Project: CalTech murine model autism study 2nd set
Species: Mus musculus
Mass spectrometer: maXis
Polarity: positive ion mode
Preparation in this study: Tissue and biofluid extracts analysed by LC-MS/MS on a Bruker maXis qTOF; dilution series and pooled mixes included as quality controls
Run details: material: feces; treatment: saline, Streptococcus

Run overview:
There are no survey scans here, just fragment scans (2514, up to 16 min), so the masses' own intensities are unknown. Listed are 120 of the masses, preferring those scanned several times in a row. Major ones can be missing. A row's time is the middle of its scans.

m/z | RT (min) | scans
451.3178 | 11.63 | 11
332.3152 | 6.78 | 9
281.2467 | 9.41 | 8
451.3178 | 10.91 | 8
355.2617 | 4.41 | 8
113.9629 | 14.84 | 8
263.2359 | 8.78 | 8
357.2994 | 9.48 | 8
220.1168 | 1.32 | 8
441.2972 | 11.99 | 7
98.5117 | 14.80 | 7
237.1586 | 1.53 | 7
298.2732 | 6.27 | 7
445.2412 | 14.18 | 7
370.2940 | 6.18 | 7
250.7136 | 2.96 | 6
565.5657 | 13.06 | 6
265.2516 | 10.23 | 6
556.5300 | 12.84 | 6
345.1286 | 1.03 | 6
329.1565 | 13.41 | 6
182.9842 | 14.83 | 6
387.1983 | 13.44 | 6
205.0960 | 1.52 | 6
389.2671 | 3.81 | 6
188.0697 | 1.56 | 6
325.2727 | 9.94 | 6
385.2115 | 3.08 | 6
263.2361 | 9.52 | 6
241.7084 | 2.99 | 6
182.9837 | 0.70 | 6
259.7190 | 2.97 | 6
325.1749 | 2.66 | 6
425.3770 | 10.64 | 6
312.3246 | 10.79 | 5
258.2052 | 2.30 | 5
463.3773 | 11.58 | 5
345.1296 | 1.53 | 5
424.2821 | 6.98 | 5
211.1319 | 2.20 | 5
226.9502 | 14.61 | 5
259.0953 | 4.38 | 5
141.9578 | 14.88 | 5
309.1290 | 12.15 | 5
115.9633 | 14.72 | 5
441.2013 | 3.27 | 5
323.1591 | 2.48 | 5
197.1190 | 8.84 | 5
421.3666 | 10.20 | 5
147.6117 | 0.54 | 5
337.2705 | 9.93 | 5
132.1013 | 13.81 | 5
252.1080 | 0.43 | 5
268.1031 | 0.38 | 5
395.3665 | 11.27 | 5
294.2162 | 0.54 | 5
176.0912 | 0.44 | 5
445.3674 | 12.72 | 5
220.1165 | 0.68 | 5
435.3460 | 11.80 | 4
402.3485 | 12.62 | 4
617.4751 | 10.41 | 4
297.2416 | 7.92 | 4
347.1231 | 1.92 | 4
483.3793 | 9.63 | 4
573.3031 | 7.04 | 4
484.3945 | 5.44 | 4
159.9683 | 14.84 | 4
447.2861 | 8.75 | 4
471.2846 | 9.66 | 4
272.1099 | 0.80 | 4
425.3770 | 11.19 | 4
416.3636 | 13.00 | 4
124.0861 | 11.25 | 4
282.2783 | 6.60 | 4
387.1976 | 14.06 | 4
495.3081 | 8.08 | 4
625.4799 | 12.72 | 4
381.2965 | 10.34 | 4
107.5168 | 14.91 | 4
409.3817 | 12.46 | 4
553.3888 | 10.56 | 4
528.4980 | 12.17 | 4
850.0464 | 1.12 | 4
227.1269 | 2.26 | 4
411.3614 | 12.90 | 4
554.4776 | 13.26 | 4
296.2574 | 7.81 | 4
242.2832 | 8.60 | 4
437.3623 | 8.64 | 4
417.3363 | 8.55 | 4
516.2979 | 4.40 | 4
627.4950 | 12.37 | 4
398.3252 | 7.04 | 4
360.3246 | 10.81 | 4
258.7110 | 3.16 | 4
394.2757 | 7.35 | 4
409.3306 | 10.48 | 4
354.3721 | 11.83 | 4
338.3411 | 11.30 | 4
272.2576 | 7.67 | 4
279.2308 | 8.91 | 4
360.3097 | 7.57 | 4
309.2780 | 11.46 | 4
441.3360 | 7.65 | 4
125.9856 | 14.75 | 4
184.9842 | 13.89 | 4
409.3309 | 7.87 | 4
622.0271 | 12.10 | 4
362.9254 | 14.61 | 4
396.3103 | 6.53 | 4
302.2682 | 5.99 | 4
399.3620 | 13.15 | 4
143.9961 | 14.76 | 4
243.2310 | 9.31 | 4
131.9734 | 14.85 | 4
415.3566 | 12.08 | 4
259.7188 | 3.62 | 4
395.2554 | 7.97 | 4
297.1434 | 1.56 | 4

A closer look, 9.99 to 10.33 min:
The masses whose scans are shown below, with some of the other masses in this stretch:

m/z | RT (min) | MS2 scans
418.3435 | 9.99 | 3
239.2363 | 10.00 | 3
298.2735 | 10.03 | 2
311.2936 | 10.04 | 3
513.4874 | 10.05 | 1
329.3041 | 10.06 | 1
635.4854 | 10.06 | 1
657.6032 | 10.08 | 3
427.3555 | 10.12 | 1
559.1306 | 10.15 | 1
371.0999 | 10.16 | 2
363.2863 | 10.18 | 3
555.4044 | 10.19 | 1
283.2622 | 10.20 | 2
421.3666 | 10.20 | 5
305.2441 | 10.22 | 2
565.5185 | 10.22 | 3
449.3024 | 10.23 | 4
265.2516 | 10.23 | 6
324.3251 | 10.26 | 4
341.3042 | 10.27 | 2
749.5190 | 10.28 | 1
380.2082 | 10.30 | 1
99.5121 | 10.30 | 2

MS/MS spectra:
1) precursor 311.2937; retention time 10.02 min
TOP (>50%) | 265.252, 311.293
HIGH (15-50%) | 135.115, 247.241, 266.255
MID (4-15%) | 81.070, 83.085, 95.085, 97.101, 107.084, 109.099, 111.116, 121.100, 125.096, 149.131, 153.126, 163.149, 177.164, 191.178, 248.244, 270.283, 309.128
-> C20H39O2+; most likely C20H38O2 as [M+H]+. No structure assigned. Class: Fatty Acyls.
Annotated peaks: 81.070 C6H9+; 83.085 C6H11+; 95.085 C7H11+; 97.101 C7H13+; 107.084 C8H11+; 111.116 C8H15+; 121.100 C9H13+; 125.096 C8H13O+; 149.131 C11H17+; 153.126 C10H17O+; 247.241 C18H31+; 265.252 C18H33O+ loss of C2H6O; 311.293 precursor

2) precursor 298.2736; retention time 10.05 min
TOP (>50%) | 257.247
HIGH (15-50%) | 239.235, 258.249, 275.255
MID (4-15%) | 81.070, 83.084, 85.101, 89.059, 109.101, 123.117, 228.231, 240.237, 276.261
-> The ion is C18H36NO2+.
Annotated peaks: 81.070 C6H9+; 83.084 C6H11+; 85.101 C6H13+; 109.101 C8H13+; 123.117 C9H15+; 228.231 C14H30NO+ loss of C4H6O; 239.235 C16H31O+ loss of C2H5NO; 257.247 C16H33O2+ loss of C2H3N

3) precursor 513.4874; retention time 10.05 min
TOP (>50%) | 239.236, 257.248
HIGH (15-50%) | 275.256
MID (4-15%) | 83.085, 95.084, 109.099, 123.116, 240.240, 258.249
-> The ion is C32H65O4+. A better scan would help confirm this.
Annotated peaks: 83.085 C6H11+; 95.084 C7H11+; 123.116 C9H15+; 239.236 C16H31O+; 275.256 C16H35O3+

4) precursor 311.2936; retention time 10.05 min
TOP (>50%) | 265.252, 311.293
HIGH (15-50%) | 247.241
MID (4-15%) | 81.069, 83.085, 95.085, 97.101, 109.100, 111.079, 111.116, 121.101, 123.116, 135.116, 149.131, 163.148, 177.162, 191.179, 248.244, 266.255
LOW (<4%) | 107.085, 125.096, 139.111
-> C20H38O2, seen as [M+H]+: FA 18:1 ethyl ester.
Annotated peaks: 81.069 C6H9+; 83.085 C6H11+; 95.085 C7H11+; 97.101 C7H13+; 107.085 C8H11+; 109.100 C8H13+; 111.079 C7H11O+; 111.116 C8H15+; 121.101 C9H13+; 123.116 C9H15+; 125.096 C8H13O+; 135.116 C10H15+; 139.111 C9H15O+; 149.131 C11H17+; 163.148 C12H19+; 247.241 C18H31+; 265.252 C18H33O+ loss of C2H6O; 311.293 precursor

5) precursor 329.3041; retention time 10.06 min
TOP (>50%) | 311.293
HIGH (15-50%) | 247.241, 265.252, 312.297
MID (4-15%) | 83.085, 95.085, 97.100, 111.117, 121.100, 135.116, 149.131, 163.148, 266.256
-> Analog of Methyl 12-hydroxyoctadecanoate (CCCCCCC(O)CCCCCCCCCCC(=O)OC); mass difference +14.0157, +CH2. Likely C20H40O3, observed as [M+H]+. Most simply one more CH2 (methylated form or homolog), position undetermined. Treat the relationship as a lead only.
Annotated peaks: 83.085 C6H11+; 95.085 C7H11+; 97.100 C7H13+; 111.117 C8H15+; 121.100 C9H13+; 135.116 C10H15+; 149.131 C11H17+; 163.148 C12H19+; 247.241 C18H31+; 265.252 C18H33O+; 311.293 C20H39O2+ loss of H2O

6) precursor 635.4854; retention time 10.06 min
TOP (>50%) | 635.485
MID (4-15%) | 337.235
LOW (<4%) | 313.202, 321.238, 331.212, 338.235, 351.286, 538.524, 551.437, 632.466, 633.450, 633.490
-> Ion formula probably C36H68NaO7+.
Annotated peaks: 321.238 C18H34NaO3+; 337.235 C20H33O4+; 351.286 C20H40NaO3+; 635.485 precursor

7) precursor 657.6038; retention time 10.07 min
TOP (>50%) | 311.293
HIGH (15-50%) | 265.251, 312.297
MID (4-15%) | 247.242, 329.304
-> Appears at about the same time as scan 5, and together they fit one molecule, C20H40O3, as [M+H]+ there and [2M+H]+ here. The ion is then C40H81O6+.
Annotated peaks: 247.242 C18H31+; 265.251 C18H33O+; 311.293 C20H39O2+; 329.304 C20H41O3+

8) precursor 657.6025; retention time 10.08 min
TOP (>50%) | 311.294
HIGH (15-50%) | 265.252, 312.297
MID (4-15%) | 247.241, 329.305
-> Appears at about the same time as scan 5, and together they fit one molecule, C20H40O3, as [M+H]+ there and [2M+H]+ here. So this ion is probably C40H81O6+.
Annotated peaks: 247.241 C18H31+; 265.252 C18H33O+; 311.294 C20H39O2+

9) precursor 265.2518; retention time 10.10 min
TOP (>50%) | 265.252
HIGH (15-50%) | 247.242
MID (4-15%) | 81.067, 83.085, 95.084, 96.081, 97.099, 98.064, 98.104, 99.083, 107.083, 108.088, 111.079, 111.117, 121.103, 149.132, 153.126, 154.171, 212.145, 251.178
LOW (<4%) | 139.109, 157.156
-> C18H33O+; most likely C18H34O2 as [M+H-H2O]+. No structure assigned.
Annotated peaks: 83.085 C6H11+; 95.084 C7H11+; 111.079 C7H11O+; 111.117 C8H15+; 149.132 C11H17+; 153.126 C10H17O+; 247.242 C18H31+ loss of H2O; 265.252 precursor

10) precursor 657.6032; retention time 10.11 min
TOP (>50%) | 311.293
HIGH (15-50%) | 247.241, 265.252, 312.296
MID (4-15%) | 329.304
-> Comes out with scan 5, and together they fit one molecule, C20H40O3, as [M+H]+ there and [2M+H]+ here. The ion is then C40H81O6+.
Annotated peaks: 247.241 C18H31+; 265.252 C18H33O+; 311.293 C20H39O2+; 329.304 C20H41O3+

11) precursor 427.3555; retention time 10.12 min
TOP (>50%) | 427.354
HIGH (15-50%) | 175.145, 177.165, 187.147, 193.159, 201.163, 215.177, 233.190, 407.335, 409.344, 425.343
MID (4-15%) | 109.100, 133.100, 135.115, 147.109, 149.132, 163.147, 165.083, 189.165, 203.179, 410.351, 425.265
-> Ion formula probably C29H47O2+. A better scan would help confirm this.

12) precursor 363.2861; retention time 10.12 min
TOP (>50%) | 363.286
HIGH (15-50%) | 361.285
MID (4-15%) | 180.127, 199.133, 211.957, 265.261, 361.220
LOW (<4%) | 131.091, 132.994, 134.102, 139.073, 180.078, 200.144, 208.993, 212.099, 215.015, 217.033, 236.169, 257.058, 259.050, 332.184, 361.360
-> The ion is C21H40NaO3+. This ion alone may not settle the call.

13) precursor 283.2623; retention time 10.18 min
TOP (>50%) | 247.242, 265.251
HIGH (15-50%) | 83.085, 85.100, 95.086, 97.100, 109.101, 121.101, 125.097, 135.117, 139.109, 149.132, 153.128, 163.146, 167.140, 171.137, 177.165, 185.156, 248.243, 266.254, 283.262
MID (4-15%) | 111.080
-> Appears at about the same time as scan 9, and the two masses fit one molecule, C18H34O2, as [M+H-H2O]+ there and [M+H]+ here. That would make the ion C18H35O2+.
Annotated peaks: 83.085 C6H11+; 85.100 C6H13+; 97.100 C7H13+; 109.101 C8H13+; 111.080 C7H11O+; 121.101 C9H13+; 135.117 C10H15+; 149.132 C11H17+; 171.137 C10H19O2+; 247.242 C18H31+ loss of 2 H2O; 265.251 C18H33O+ loss of H2O; 283.262 precursor

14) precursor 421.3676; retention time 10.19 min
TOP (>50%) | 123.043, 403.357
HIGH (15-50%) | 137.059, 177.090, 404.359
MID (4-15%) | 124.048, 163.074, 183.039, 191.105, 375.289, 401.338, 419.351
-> C27H49O3+; most likely C27H48O3 as [M+H]+. No structure assigned. Class: Fatty Acyls.
Annotated peaks: 123.043 C7H7O2+; 137.059 C8H9O2+; 177.090 C11H13O2+; 191.105 C12H15O2+; 403.357 C27H47O2+ loss of H2O

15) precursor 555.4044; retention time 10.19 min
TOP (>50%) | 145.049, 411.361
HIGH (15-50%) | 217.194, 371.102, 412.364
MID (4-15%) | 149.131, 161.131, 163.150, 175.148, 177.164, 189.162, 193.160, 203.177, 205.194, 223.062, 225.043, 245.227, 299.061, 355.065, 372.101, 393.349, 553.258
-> Ion formula probably C35H55O5+. A better scan would help confirm this.
Annotated peaks: 145.049 C6H9O4+; 149.131 C11H17+; 161.131 C12H17+; 175.148 C13H19+; 189.162 C14H21+; 205.194 C15H25+; 217.194 C16H25+; 393.349 C29H45+; 411.361 C29H47O+

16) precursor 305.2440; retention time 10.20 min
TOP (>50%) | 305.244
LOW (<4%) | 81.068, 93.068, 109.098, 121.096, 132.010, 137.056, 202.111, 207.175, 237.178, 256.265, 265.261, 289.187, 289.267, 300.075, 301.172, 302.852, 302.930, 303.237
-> The ion is C18H34NaO2+. This ion alone may not settle the call.

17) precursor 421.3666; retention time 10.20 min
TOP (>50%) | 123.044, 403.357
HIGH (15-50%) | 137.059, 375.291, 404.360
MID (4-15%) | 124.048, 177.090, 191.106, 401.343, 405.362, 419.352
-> C27H49O3+; most likely C27H48O3 as [M+H]+. No structure assigned. Class: Fatty Acyls.
Annotated peaks: 123.044 C7H7O2+; 137.059 C8H9O2+; 177.090 C11H13O2+; 191.106 C12H15O2+; 403.357 C27H47O2+ loss of H2O

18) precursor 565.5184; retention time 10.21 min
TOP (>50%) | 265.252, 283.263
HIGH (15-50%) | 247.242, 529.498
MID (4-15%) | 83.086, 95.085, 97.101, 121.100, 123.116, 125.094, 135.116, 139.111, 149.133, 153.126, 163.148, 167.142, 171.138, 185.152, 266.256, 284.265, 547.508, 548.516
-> Comes out with scan 9, and the two masses fit one molecule, C18H34O2, as [M+H-H2O]+ there and [2M+H]+ here. The ion is then C36H69O4+.
Annotated peaks: 83.086 C6H11+; 95.085 C7H11+; 97.101 C7H13+; 121.100 C9H13+; 123.116 C9H15+; 135.116 C10H15+; 139.111 C9H15O+; 149.133 C11H17+; 153.126 C10H17O+; 163.148 C12H19+; 167.142 C11H19O+; 171.138 C10H19O2+; 185.152 C11H21O2+; 265.252 C18H33O+; 283.263 C18H35O2+; 547.508 C36H67O3+ loss of H2O

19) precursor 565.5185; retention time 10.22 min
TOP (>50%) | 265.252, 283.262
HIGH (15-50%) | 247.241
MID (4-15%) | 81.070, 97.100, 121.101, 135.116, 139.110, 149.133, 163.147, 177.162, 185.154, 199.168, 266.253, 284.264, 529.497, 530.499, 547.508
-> Elutes with scan 9, and the two masses fit one molecule, C18H34O2, as [M+H-H2O]+ there and [2M+H]+ here. That would make the ion C36H69O4+.
Annotated peaks: 81.070 C6H9+; 97.100 C7H13+; 121.101 C9H13+; 135.116 C10H15+; 163.147 C12H19+; 177.162 C13H21+; 199.168 C12H23O2+; 247.241 C18H31+; 265.252 C18H33O+; 283.262 C18H35O2+; 529.497 C36H65O2+ loss of 2 H2O; 547.508 C36H67O3+ loss of H2O

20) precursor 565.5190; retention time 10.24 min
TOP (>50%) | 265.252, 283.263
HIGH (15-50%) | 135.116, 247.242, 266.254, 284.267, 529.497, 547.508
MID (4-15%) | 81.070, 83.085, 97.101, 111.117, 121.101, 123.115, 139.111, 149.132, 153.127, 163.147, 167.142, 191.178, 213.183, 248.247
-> Comes out with scan 9, and the two masses fit one molecule, C18H34O2, as [M+H-H2O]+ there and [2M+H]+ here. The ion is then C36H69O4+.
Annotated peaks: 81.070 C6H9+; 83.085 C6H11+; 97.101 C7H13+; 111.117 C8H15+; 121.101 C9H13+; 135.116 C10H15+; 139.111 C9H15O+; 149.132 C11H17+; 153.127 C10H17O+; 163.147 C12H19+; 167.142 C11H19O+; 191.178 C14H23+; 247.242 C18H31+; 265.252 C18H33O+; 283.263 C18H35O2+; 529.497 C36H65O2+ loss of 2 H2O

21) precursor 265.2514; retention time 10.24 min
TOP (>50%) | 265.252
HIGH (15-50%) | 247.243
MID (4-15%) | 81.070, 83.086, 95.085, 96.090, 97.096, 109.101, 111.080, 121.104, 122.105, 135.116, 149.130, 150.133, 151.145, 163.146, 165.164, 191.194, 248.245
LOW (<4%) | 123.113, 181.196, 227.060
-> The ion is C18H33O+. A better scan would help confirm this.

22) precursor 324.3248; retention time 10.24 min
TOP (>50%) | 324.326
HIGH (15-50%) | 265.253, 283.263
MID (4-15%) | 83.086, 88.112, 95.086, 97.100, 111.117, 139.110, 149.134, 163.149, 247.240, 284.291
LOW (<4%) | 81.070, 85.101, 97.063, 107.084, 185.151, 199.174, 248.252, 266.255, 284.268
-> Ion formula probably C21H42NO+. A better scan would help confirm this.

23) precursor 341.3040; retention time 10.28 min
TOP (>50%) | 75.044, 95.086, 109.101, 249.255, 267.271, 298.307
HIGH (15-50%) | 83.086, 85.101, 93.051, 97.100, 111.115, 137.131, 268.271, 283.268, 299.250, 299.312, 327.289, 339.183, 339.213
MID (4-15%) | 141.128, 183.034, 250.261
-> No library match. No confident formula. By mass alone: 137.131 C10H17+, 109.101 C8H13+, 85.101 C6H13+, 83.086 C6H11+, 75.044 C3H7O2+.

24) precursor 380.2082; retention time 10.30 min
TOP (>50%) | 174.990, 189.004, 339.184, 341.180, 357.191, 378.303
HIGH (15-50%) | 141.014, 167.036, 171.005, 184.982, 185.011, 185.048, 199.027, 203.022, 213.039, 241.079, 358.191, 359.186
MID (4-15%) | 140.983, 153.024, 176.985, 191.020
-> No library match. No confident formula.

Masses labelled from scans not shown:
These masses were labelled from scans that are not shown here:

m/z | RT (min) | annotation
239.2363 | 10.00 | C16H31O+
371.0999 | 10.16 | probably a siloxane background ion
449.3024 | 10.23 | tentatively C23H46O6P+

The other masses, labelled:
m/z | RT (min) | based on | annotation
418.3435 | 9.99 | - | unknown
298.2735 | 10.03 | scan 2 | C18H36NO2+
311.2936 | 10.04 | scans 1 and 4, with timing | putatively FA 18:1 ethyl ester, C20H38O2 [M+H]+, though it may just be [M+H-H2O]+ of the molecule that gives 329.3041 (C20H40O3)
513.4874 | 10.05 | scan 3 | probably C32H65O4+
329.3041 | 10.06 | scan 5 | probably C20H40O3 [M+H]+
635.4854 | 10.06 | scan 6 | tentatively C36H68NaO7+
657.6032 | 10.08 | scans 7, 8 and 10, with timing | probably [2M+H]+ of the molecule that gives 329.3041 (C20H40O3)
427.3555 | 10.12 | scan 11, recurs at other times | tentatively C29H47O2+ (perhaps background, or a peak's tail)
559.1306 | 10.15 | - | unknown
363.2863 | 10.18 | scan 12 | probably C21H40NaO3+
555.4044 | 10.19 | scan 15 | tentatively C35H55O5+
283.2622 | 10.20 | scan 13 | C18H35O2+
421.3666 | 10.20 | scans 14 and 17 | probably C27H48O3 [M+H]+
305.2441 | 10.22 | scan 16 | probably C18H34NaO2+
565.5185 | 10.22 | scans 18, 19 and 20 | C36H69O4+
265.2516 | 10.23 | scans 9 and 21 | probably C18H34O2 [M+H-H2O]+
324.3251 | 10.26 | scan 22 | tentatively C21H42NO+
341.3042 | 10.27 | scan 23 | unknown
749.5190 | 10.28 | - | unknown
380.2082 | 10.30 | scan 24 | unknown
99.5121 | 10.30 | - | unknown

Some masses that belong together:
- At 10.06 min, 2 masses probably come from one molecule, C20H40O3: 329.3041 [M+H]+ and 657.6032 [2M+H]+.